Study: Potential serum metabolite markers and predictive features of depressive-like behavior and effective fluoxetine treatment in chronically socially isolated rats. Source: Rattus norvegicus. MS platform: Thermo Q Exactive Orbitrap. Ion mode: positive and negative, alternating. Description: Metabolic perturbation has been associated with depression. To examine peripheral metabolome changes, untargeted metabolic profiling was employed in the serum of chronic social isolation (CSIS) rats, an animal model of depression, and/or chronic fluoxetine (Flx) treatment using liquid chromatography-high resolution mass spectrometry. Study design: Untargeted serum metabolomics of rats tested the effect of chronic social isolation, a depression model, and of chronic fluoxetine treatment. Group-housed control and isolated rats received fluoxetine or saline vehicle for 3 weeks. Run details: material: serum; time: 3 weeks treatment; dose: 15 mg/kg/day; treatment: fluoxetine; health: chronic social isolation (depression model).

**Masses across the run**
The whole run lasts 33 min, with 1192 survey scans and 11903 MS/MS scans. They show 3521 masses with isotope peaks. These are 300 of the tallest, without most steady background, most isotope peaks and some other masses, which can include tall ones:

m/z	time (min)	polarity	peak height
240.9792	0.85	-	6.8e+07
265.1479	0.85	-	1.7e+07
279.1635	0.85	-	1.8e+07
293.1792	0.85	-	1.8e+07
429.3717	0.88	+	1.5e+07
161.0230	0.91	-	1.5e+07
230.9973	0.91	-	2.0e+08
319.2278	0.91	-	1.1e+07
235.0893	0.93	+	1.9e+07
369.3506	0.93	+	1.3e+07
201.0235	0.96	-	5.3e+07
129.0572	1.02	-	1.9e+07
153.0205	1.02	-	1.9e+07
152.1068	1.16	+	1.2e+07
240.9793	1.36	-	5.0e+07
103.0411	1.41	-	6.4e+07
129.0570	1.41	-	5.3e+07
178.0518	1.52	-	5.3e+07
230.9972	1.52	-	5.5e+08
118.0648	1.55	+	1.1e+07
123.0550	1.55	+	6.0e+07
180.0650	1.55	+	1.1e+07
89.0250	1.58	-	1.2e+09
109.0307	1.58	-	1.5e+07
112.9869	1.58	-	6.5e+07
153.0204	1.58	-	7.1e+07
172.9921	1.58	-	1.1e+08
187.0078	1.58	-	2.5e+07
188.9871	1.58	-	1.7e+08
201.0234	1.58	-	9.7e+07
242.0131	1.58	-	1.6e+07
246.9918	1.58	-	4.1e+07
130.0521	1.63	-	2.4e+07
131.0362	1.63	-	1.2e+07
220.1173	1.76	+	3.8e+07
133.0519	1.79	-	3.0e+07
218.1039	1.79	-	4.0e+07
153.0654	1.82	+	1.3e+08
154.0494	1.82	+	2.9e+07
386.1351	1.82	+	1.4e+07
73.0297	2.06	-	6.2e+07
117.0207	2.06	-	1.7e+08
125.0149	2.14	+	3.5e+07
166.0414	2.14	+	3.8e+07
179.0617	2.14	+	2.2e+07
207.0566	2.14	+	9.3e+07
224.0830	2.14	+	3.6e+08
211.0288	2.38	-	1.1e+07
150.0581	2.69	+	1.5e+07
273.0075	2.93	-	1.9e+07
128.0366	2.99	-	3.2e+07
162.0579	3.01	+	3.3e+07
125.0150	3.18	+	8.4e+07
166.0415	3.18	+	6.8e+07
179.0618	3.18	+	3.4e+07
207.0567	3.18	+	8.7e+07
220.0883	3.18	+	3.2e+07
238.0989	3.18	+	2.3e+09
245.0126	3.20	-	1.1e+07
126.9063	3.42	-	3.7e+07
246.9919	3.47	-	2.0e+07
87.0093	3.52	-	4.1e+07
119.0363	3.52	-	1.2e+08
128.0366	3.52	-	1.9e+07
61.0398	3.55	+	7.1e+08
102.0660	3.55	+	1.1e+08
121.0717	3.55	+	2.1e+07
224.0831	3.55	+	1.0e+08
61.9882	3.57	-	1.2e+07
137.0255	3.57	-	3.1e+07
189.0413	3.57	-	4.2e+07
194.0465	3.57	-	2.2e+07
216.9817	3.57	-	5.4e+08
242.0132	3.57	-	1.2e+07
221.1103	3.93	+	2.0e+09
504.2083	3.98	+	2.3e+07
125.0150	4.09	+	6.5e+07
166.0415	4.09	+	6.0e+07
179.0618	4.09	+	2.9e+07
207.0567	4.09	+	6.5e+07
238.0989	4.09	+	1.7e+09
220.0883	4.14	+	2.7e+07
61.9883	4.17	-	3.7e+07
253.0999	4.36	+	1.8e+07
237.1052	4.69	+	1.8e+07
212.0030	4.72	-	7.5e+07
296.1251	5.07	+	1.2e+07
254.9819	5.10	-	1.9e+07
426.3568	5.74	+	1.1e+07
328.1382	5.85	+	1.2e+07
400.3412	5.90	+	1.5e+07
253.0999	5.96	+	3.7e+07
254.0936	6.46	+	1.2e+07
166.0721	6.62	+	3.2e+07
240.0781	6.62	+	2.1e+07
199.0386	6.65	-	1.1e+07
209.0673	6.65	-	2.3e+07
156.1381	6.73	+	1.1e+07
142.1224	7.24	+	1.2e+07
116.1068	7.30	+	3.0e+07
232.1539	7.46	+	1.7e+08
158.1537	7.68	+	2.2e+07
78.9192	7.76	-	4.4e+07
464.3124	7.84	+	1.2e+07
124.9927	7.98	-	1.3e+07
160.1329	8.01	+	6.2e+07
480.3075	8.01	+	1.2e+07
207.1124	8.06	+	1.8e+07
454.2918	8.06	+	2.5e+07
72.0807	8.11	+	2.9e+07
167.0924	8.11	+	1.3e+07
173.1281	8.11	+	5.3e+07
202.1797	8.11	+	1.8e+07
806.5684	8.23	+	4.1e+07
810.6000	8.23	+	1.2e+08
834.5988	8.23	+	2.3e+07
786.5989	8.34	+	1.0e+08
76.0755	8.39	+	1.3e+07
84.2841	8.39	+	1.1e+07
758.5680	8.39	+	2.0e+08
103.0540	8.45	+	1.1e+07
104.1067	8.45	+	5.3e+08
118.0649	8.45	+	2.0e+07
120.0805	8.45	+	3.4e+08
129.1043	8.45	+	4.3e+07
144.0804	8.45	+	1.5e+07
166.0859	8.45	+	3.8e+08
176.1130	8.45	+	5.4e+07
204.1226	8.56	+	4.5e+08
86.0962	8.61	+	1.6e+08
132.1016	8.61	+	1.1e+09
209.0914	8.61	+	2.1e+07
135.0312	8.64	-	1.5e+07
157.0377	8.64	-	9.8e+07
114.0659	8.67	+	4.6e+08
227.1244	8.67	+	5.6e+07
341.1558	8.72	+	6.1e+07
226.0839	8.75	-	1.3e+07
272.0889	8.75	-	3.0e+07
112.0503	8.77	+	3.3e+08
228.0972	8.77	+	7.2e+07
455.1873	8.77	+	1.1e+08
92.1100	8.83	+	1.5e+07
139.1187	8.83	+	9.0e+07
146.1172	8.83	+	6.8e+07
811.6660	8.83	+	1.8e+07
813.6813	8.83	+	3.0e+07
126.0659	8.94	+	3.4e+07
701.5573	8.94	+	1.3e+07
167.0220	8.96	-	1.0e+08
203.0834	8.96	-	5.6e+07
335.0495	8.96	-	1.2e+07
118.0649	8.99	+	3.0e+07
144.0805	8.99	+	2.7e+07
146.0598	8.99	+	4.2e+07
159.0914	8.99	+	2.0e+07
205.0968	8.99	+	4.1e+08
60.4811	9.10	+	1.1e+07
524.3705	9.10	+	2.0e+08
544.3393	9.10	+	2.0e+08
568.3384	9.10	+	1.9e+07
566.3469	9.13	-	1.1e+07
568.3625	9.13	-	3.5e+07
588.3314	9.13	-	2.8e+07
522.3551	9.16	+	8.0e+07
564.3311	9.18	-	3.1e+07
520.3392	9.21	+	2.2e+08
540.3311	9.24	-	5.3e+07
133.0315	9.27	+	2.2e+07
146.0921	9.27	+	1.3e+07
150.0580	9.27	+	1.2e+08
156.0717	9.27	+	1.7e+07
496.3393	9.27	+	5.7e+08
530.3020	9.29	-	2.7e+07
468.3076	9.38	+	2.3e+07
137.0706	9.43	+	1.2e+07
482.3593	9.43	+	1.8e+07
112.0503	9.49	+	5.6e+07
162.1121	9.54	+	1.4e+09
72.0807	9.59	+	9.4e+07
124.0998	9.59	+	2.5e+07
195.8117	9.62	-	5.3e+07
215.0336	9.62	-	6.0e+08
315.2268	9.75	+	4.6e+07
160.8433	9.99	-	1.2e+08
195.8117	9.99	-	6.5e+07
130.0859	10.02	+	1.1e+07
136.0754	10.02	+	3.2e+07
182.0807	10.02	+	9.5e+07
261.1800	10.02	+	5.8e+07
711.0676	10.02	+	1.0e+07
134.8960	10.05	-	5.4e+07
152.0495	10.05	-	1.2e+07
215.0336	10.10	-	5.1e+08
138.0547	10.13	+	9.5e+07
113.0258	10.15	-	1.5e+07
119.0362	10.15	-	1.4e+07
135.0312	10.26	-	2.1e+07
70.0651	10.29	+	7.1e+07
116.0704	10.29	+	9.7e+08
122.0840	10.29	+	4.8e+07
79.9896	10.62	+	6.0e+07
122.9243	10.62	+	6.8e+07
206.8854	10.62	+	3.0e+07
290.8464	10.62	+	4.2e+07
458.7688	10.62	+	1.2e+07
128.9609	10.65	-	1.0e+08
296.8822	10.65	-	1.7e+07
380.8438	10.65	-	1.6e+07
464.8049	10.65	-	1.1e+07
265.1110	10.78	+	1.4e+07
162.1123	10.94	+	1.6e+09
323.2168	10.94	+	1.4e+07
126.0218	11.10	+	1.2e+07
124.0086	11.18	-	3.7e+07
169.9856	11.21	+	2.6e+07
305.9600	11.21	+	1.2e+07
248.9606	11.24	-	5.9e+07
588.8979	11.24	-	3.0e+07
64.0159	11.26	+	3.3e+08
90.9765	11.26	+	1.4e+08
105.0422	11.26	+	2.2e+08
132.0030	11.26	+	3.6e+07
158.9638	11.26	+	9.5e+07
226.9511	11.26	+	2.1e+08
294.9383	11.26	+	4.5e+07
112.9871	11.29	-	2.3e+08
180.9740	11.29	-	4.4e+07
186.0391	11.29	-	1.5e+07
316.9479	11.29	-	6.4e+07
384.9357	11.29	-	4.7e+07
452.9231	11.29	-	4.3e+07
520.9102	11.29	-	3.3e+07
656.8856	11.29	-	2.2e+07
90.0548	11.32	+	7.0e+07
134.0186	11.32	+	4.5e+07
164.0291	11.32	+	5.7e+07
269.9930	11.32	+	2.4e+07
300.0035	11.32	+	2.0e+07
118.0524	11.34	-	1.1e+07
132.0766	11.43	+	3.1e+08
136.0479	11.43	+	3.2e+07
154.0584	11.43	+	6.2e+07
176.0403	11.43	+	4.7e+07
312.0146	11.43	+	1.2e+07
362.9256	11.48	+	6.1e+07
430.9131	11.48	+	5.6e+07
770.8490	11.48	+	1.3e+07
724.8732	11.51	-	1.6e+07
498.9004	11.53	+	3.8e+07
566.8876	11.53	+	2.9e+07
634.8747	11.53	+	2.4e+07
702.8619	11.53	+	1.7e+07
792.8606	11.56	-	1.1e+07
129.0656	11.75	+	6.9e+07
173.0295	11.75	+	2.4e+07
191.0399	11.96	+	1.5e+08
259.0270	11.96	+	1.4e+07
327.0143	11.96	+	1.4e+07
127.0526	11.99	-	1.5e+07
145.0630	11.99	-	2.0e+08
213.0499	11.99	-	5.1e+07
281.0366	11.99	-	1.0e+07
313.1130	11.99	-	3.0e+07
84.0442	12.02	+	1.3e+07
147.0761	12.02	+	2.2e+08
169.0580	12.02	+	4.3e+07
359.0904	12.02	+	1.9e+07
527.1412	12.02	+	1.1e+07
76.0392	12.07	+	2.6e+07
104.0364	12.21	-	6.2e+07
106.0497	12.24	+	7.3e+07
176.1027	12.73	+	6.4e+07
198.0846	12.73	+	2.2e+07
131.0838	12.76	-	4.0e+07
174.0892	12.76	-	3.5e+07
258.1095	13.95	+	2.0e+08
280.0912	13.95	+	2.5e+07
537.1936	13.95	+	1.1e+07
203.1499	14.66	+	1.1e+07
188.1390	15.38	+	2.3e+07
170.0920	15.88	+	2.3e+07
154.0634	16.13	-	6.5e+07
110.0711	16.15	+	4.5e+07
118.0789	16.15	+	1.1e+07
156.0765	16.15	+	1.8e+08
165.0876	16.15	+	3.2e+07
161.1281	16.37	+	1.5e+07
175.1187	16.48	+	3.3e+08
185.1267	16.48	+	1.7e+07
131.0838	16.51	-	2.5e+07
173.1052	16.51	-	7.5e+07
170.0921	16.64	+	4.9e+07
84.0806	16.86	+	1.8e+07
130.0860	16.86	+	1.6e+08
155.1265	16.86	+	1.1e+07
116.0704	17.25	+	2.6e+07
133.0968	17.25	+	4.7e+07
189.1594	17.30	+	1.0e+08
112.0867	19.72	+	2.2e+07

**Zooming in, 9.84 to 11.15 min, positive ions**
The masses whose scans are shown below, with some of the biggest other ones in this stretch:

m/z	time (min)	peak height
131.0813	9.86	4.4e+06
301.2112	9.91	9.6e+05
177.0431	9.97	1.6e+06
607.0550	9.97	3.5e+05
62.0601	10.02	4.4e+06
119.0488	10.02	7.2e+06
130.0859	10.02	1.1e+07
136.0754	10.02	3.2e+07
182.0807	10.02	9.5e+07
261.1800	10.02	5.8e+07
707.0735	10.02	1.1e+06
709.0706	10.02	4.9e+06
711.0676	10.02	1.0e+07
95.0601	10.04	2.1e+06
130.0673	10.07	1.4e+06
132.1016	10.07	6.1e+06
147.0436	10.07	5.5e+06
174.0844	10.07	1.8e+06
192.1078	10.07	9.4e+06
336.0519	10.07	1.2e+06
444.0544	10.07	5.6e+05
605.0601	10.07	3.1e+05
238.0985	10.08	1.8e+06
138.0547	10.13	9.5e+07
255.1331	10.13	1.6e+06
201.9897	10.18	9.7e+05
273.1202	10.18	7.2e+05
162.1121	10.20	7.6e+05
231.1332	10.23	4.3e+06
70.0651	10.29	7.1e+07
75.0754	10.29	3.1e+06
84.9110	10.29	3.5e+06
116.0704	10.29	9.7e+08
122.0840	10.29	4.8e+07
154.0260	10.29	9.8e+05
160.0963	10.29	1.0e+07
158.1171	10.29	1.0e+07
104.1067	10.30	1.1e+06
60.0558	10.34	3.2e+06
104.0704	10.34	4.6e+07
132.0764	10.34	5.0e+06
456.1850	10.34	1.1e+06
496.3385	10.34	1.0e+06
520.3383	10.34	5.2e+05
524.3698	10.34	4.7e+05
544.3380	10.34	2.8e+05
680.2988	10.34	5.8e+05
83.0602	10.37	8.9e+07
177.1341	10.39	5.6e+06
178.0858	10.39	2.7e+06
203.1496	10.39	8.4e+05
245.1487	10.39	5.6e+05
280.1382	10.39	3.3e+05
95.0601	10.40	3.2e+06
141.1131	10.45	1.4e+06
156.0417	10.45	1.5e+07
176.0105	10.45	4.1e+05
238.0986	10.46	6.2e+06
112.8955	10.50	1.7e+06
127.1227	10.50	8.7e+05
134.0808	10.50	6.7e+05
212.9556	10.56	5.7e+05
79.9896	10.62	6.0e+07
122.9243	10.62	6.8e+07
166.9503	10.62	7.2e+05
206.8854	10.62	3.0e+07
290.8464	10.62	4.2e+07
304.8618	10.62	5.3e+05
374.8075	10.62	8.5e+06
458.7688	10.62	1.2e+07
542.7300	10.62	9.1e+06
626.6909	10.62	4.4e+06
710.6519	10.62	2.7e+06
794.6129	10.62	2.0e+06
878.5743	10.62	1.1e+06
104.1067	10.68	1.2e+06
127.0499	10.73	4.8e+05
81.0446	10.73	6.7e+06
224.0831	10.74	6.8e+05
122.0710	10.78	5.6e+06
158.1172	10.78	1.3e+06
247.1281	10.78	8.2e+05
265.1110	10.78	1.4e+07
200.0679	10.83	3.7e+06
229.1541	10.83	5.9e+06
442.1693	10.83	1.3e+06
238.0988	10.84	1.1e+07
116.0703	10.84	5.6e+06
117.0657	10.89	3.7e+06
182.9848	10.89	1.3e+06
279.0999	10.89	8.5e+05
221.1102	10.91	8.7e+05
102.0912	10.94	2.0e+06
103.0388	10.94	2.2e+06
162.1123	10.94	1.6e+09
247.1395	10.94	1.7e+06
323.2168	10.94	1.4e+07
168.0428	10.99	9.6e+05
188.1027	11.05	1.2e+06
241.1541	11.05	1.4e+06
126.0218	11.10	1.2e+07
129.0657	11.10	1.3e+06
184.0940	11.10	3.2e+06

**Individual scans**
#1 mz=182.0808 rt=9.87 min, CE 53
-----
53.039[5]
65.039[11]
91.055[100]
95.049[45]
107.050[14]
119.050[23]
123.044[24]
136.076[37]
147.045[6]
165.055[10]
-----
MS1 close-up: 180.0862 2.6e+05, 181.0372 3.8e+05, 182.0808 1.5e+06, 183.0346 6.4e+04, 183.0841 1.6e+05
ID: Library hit: Tyrosine; C9H11NO3; [M+H]+; NC(Cc1ccc(O)cc1)C(=O)O. Isomers are not excluded.

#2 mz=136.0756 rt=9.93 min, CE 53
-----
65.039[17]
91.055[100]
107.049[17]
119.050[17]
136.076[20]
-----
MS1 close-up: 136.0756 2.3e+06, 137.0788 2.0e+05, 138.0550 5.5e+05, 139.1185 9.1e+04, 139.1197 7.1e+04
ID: The ion is C8H10NO+. Possibly formed in the source. Confidence 1.00.

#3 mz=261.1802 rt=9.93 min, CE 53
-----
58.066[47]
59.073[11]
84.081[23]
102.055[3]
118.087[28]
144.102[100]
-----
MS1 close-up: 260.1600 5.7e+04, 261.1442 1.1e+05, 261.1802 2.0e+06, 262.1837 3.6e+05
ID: Formula only (level 4): C12H24N2O4, [M+H]+.

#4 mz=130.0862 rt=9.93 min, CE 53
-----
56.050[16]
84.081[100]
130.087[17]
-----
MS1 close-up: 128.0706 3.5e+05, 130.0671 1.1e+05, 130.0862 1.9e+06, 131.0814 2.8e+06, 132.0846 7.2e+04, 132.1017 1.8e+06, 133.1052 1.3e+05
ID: C6H12NO2+; most likely C6H11NO2 as [M+H]+. No structure assigned. Confidence 0.90.
Ranked candidates for C6H11NO2 [M+H]+: Pipecolic acid, O=C(O)C1CCCCN1 0.27 | not listed 0.73

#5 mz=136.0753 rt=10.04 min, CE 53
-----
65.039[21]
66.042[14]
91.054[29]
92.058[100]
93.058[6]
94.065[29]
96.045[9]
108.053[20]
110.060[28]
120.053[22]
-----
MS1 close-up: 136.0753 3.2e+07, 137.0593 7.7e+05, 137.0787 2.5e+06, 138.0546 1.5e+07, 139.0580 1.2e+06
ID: The ion is C8H10NO+. Some main peaks are unassigned, so the spectrum may be mixed.

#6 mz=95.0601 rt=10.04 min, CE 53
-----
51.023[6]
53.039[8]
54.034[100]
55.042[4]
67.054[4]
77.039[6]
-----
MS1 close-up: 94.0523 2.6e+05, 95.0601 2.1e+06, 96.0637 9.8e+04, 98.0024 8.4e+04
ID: The ion is C5H7N2+. Confidence 1.00.

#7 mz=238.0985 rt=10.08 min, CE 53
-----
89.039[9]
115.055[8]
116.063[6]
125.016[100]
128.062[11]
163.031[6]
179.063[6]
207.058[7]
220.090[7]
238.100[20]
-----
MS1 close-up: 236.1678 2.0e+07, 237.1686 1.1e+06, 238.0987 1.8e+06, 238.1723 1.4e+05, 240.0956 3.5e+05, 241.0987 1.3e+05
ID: Level 3: C13H16ClNO | [M+H]+ | Ketamine or isomer | C1CCCC(NC)(c2ccccc2Cl)C1=O

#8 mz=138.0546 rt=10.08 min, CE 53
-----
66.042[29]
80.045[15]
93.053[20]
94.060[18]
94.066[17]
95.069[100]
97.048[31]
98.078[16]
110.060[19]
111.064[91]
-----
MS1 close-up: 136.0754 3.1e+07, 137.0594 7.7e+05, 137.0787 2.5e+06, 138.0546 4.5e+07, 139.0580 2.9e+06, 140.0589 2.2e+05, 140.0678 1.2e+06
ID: The ion is C7H8NO2+. Some main peaks are unassigned, so the spectrum may be mixed.

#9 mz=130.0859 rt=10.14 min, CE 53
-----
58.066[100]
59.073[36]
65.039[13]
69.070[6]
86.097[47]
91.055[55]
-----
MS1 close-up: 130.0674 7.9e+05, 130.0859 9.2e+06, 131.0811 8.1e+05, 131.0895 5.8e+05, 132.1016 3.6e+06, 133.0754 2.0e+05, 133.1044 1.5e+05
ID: Tentatively 2-(trimethylazaniumyl)prop-2-enoate, C=C(C(=O)[O-])[N+](C)(C)C (C6H12NO2, [M]+). Confidence 0.56.
Ranked candidates: 2-(trimethylazaniumyl)prop-2-enoate, C=C(C(=O)[O-])[N+](C)(C)C as [M]+ 0.56 | trimethyl(prop-2-enoyloxy)azanium, C=CC(=O)O[N+](C)(C)C as [M]+ 0.07 | not listed 0.37

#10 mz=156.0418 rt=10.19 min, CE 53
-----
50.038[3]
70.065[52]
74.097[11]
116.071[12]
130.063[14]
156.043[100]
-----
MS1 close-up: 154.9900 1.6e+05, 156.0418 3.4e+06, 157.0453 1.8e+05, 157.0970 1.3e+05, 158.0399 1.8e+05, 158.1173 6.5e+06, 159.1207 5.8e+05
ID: C5H11KNO2+; most likely C5H11NO2 as [M+K]+. No structure assigned. A better scan would help confirm this. Confidence 0.74.

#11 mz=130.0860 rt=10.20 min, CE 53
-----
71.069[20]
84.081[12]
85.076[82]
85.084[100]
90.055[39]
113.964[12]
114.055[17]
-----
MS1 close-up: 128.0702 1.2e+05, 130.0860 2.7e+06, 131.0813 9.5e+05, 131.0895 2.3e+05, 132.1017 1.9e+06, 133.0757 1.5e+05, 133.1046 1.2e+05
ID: Ion formula probably C6H12NO2+. Some main peaks are unassigned, so the spectrum may be mixed.

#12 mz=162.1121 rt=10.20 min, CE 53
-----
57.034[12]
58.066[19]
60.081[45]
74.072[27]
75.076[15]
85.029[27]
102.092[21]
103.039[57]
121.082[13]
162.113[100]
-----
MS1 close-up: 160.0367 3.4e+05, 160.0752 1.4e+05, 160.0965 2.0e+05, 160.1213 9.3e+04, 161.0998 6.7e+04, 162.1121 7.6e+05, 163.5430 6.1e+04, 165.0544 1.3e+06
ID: Tentative: Carnitine (C7H15NO3, [M+H]+), C[N+](C)(C)CC(O)CC(=O)[O-], or a close isomer.

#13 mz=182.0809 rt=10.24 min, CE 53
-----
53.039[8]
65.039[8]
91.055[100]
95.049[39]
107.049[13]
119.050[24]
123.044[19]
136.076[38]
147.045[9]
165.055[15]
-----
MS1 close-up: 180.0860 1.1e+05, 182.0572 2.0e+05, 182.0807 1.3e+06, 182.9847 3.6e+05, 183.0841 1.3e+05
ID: Likely Tyrosine, NC(Cc1ccc(O)cc1)C(=O)O (C9H11NO3, [M+H]+). Confidence 0.88.
Ranked candidates for C9H11NO3 [M+H]+: Tyrosine, NC(Cc1ccc(O)cc1)C(=O)O 0.88 | not listed 0.12

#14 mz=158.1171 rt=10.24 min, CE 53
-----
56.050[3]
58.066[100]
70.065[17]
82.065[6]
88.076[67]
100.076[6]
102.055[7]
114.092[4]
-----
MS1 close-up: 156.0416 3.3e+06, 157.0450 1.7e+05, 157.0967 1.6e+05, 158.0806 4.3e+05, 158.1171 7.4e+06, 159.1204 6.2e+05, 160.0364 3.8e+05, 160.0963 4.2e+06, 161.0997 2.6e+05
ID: The ion is C8H16NO2+. Confidence 0.99.

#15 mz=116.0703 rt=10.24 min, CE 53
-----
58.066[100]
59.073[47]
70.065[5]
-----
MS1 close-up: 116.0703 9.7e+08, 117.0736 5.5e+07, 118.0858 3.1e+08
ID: The ion is C5H10NO2+. Possibly formed in the source. Confidence 1.00.

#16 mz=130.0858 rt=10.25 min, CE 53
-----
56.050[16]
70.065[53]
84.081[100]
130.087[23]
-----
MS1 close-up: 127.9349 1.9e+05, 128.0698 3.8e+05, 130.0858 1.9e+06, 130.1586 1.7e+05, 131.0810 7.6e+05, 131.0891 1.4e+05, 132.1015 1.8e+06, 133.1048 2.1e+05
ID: C6H12NO2+; most likely C6H11NO2 as [M+H]+. No structure assigned. Confidence 0.96.
Ranked candidates for C6H11NO2 [M+H]+: Pipecolic acid, O=C(O)C1CCCCN1 0.34 | N-Methyl-L-proline, CN1CCCC1C(=O)O 0.04 | not listed 0.62

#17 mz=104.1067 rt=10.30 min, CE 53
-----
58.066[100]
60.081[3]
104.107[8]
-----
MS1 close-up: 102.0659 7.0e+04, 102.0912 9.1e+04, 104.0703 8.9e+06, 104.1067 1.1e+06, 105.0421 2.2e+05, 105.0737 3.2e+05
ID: The ion is C5H14NO+. Confidence 1.00. Likely class: Organonitrogen compounds.

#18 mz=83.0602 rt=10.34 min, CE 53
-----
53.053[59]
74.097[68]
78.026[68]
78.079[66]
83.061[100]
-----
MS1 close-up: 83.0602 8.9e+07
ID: Ion formula probably C4H7N2+.

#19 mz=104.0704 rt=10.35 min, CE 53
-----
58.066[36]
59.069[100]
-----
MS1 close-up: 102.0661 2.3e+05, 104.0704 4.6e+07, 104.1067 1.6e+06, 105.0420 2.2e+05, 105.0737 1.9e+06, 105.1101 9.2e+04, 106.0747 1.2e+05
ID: C4H10NO2+; most likely C4H9NO2 as [M+H]+. No structure assigned. Some main peaks are unassigned, so the spectrum may be mixed.

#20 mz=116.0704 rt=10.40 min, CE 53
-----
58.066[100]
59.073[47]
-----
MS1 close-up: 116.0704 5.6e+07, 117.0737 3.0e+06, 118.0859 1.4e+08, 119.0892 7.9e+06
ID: The ion is C5H10NO2+. Confidence 1.00.
Ranked candidates for C5H10NO2 [M]+: C[N+](C)(C)C(=O)C=O (in silico) 0.09 | C[N+](C)(C)C1OC1=O (in silico) 0.03 | not listed 0.88

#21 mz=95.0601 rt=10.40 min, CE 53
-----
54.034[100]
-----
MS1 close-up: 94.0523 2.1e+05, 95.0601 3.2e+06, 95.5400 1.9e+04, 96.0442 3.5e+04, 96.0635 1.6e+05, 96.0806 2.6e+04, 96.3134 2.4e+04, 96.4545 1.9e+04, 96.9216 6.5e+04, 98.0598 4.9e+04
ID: The ion is C5H7N2+. Confidence 0.98.

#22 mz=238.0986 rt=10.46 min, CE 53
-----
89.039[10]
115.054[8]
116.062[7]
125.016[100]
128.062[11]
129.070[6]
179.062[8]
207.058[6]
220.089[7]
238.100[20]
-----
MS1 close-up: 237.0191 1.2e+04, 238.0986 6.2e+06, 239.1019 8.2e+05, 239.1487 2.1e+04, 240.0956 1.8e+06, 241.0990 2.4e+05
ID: Neutral formula C13H16ClNO ([M+H]+); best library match Ketamine, SMILES CNC1(c2ccccc2Cl)CCCCC1=O. A positional isomer or stereoisomer could give the same spectrum.

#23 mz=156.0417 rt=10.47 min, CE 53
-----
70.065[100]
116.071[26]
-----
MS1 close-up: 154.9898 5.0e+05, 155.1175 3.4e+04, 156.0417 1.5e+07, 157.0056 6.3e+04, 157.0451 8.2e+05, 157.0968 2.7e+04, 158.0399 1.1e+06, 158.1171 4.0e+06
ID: C5H11KNO2+; most likely C5H11NO2 as [M+K]+. No structure assigned. A better scan would help confirm this. Confidence 0.74.

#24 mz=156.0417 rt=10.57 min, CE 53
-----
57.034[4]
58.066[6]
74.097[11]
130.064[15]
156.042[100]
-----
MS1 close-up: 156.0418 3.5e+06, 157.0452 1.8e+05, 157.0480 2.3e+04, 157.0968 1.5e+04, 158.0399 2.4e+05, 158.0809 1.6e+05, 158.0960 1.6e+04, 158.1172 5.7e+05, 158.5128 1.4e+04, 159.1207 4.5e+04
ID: The ion is C5H11KNO2+. A better scan would help confirm this.

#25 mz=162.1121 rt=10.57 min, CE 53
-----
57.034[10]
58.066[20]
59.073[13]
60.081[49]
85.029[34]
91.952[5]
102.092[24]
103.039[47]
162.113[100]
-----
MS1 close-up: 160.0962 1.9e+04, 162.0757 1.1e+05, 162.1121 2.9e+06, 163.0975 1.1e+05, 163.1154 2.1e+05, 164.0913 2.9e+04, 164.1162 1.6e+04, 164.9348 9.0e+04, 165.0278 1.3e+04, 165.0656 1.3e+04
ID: The ion is C7H16NO3+. Confidence 1.00.

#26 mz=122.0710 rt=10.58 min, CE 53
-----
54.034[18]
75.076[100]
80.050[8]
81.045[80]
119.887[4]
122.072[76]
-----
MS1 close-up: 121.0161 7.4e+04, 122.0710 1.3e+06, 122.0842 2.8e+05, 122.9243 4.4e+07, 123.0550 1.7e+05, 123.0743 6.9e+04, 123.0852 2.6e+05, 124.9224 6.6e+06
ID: The ion is C6H8N3+.

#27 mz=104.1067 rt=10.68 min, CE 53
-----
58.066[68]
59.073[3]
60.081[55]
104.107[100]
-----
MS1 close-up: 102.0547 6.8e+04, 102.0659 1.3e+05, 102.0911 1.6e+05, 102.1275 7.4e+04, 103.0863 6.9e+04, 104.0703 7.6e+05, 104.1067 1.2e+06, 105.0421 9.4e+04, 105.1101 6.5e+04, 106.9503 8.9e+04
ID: [M]+ of C5H14NO: Choline, C[N+](C)(C)CCO. Confidence 0.92. Likely class: Organonitrogen compounds.
Ranked candidates for C5H14NO [M]+: Choline, C[N+](C)(C)CCO 0.92 | not listed 0.08

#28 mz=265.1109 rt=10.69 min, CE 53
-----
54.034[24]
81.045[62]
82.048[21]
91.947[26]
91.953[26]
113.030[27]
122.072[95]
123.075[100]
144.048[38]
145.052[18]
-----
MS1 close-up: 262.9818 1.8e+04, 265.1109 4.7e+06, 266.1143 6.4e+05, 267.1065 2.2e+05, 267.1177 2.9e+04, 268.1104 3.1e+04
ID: The ion is C12H17N4OS+. Confidence 0.99.

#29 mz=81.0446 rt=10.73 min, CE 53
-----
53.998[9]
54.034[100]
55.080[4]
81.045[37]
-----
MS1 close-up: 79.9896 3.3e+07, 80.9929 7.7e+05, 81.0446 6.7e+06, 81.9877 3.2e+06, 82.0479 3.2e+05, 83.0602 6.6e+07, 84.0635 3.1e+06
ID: The ion is C4H5N2+. Possibly formed in the source. Confidence 0.99.

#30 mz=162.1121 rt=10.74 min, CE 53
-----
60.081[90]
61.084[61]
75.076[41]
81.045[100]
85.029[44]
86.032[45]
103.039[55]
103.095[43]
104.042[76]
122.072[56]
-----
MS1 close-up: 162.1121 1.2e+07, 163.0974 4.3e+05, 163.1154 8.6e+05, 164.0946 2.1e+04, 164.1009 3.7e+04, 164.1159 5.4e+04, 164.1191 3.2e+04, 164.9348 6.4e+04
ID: The ion is C7H16NO3+. Some main peaks are unassigned, so the spectrum may be mixed.

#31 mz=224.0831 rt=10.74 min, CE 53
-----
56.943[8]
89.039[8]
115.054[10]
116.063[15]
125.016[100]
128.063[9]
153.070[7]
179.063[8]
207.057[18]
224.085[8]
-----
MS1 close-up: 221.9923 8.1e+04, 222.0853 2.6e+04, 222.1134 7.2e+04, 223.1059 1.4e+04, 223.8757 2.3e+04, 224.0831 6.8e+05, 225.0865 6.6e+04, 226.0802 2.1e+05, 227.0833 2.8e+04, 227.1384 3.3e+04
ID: The ion is C12H15ClNO+. Confidence 1.00.

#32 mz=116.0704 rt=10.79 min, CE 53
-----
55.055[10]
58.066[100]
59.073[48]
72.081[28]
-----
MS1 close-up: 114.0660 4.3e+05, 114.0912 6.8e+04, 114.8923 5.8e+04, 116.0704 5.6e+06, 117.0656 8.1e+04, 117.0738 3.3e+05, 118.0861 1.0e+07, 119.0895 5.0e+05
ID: The ion is C5H10NO2+. Confidence 1.00.

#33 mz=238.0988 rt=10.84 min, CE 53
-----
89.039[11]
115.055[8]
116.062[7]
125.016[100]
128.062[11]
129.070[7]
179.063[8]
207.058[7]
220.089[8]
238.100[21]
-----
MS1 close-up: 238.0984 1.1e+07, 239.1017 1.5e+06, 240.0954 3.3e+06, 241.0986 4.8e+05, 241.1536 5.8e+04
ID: [M+H]+, C13H16ClNO, CNC1(c2ccccc2Cl)CCCCC1=O, Ketamine [level 2] Stereochemistry is not determined.

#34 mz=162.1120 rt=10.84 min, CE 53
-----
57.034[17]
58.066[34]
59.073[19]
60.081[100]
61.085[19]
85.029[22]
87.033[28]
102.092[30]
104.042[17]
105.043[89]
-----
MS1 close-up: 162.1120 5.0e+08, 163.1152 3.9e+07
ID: The ion is C7H16NO3+. Confidence 1.00.

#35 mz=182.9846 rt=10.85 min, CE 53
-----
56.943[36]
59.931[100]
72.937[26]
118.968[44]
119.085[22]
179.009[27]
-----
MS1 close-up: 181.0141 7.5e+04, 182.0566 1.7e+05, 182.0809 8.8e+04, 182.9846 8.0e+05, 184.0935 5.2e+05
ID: Reads as inorganic or metal-containing ion. Confidence 0.80.

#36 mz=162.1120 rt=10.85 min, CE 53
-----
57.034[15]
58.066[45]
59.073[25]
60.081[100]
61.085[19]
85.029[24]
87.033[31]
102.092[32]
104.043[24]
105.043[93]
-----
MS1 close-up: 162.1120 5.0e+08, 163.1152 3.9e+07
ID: The ion is C7H16NO3+. Confidence 1.00. Likely class: Organonitrogen compounds.

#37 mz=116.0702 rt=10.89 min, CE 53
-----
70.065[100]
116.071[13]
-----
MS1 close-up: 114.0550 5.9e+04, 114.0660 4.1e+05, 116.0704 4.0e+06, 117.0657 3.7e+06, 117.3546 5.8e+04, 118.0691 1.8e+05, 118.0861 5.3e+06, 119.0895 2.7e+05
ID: C5H10NO2+; most likely C5H9NO2 as [M+H]+. No structure assigned. A better scan would help confirm this. Confidence 0.71.
Ranked candidates for C5H9NO2 [M+H]+: Proline, O=C(O)C1CCCN1 0.31 | Allylglycine, C=CCC(N)C(=O)O 0.04 | not listed 0.65

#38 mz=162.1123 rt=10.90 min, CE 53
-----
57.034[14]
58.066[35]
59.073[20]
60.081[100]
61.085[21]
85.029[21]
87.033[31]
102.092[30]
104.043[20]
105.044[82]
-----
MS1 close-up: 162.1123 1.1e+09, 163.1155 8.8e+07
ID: The ion is C7H16NO3+. Confidence 1.00. Likely class: Organonitrogen compounds.

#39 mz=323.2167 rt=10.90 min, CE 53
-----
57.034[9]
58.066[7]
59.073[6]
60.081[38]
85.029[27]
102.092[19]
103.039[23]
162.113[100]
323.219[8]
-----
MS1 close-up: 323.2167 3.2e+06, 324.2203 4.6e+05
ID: Ion formula probably C14H31N2O6+. Confidence 0.87.

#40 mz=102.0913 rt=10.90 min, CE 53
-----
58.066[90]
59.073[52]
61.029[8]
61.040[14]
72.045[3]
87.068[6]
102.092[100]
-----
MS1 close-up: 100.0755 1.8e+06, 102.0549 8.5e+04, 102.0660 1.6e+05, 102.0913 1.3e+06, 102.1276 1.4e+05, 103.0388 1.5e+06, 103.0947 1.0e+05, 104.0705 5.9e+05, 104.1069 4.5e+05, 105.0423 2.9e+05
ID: This mass peaks at the same time as that of scan 25, which has this ion among its fragments, so it may be a piece broken off in the ion source. From this scan alone: The ion is C5H12NO+. Possibly formed in the source. Confidence 1.00.

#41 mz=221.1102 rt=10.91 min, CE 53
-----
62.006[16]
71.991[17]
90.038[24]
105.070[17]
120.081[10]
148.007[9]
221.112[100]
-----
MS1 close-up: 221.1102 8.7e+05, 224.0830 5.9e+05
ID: [M+H]+ of C12H16N2S: Xylazine, Cc1cccc(C)c1NC1=NCCCS1, or an isomer much like it. Confidence 0.91.
Ranked candidates for C12H16N2S [M+H]+: Xylazine, Cc1cccc(C)c1NC1=NCCCS1 0.45 | not listed 0.55

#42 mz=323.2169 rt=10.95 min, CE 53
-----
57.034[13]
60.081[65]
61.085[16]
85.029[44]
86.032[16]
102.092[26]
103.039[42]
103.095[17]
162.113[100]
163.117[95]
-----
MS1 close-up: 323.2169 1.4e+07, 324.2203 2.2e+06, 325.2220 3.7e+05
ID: Ion formula probably C14H31N2O6+. A better scan would help confirm this. Confidence 0.85.

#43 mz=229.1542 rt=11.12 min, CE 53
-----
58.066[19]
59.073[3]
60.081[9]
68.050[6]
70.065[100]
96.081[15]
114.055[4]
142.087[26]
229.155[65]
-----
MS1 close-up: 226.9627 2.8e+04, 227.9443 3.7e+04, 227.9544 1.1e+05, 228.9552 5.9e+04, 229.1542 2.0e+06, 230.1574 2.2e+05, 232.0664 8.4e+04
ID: The ion is C11H21N2O3+. Confidence 0.99.

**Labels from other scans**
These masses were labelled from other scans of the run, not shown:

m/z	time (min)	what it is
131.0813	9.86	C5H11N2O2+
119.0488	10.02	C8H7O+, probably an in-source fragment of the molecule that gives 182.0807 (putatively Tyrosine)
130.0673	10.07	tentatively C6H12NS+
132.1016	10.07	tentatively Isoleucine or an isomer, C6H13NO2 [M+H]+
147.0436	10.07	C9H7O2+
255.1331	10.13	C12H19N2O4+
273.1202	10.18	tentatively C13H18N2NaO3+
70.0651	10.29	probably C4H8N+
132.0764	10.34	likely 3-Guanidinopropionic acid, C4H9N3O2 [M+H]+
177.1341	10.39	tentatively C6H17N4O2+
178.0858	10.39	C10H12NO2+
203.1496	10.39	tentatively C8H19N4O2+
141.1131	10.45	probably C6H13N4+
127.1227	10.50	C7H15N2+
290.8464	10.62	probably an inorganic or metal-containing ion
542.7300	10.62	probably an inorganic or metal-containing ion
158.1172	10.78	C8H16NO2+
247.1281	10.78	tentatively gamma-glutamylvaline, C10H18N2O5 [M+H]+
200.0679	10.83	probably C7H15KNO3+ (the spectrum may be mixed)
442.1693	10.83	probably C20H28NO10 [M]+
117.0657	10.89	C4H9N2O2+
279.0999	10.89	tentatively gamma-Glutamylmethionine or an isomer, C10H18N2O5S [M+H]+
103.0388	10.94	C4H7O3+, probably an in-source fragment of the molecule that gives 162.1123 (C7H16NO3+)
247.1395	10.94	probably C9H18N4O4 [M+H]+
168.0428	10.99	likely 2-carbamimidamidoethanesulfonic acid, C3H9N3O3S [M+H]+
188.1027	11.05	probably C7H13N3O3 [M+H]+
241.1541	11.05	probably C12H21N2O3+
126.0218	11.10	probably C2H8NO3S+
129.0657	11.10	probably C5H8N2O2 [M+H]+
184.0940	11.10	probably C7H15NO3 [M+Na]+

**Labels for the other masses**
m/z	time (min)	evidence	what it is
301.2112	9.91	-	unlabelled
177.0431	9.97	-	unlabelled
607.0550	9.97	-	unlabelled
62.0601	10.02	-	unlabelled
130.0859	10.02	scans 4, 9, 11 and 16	tentatively 2-(trimethylazaniumyl)prop-2-enoate, C6H12NO2 [M]+
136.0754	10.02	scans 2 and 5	C8H10NO+
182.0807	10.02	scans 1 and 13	putatively Tyrosine, C9H11NO3 [M+H]+
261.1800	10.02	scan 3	probably C12H24N2O4 [M+H]+
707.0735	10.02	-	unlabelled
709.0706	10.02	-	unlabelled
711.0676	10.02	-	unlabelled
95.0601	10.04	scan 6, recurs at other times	C5H7N2+ (perhaps background, or a peak's tail)
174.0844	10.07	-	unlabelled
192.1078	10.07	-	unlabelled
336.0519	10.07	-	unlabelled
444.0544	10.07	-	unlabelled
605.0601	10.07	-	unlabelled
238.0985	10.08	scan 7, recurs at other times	tentatively Ketamine or an isomer, C13H16ClNO [M+H]+ (perhaps background, or a peak's tail)
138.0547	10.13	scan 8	probably C7H8NO2+ (the spectrum may be mixed)
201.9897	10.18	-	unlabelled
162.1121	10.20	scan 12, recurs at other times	tentatively Carnitine or an isomer, C7H15NO3 [M+H]+ (perhaps background, or a peak's tail)
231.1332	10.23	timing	probably [2M+H]+ of the molecule that gives 116.0704 (C5H9NO2)
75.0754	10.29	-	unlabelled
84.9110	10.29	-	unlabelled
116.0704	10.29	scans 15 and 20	C5H10NO2+, which with 154.0260 and 231.1332 fits [M+H]+ of C5H9NO2
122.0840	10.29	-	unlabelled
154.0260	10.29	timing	probably [M+K]+ of the molecule that gives 116.0704 (C5H9NO2)
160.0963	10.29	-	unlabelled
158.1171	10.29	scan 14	C8H16NO2+
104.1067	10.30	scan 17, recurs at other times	C5H14NO+ (perhaps background, or a peak's tail)
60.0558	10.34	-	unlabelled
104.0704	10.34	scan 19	probably C4H9NO2 [M+H]+ (the spectrum may be mixed)
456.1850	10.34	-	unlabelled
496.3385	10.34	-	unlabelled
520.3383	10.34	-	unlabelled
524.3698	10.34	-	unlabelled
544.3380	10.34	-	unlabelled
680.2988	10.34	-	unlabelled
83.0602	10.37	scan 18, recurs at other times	tentatively C4H7N2+ (perhaps background, or a peak's tail)
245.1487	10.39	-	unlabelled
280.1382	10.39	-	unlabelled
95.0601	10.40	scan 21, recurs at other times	C5H7N2+ (perhaps background, or a peak's tail)
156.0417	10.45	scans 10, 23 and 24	probably C5H11NO2 [M+K]+
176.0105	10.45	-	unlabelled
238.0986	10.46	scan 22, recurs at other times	putatively Ketamine, C13H16ClNO [M+H]+ (perhaps background, or a peak's tail)
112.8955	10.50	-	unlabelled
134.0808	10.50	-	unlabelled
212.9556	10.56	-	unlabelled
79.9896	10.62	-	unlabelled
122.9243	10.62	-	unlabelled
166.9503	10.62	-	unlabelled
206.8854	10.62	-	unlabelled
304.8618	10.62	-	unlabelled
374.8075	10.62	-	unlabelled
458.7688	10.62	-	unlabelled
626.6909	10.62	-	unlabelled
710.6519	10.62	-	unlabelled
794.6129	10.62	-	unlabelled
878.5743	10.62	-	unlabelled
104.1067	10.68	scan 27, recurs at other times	Choline, C5H14NO [M]+ (perhaps background, or a peak's tail)
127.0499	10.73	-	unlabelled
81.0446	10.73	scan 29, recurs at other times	C4H5N2+ (perhaps background, or a peak's tail)
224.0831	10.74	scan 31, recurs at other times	C12H15ClNO+ (perhaps background, or a peak's tail)
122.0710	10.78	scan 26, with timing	C6H8N3+, probably an in-source fragment of the molecule that gives 265.1110 (C12H17N4OS+)
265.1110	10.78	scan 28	C12H17N4OS+
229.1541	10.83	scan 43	C11H21N2O3+
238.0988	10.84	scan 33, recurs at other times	putatively Ketamine, C13H16ClNO [M+H]+ (perhaps background, or a peak's tail)
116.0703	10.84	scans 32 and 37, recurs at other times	probably C5H9NO2 [M+H]+ (perhaps background, or a peak's tail)
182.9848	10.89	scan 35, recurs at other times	probably an inorganic or metal-containing ion (perhaps background, or a peak's tail)
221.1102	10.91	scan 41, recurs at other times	Xylazine or an isomer, C12H16N2S [M+H]+ (perhaps background, or a peak's tail)
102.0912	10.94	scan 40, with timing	C5H12NO+, probably an in-source fragment of the molecule that gives 162.1123 (C7H16NO3+)
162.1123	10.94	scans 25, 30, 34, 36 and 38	C7H16NO3+
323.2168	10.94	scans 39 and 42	tentatively C14H31N2O6+

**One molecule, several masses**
- At 10.02 min, 2 masses probably come from one molecule, putatively Tyrosine (C9H11NO3): 182.0807 [M+H]+ and 119.0488 fragment.
- At 10.29 min, 3 masses probably come from one molecule, C5H9NO2: 116.0704 [M+H]+, 154.0260 [M+K]+ and 231.1332 [2M+H]+.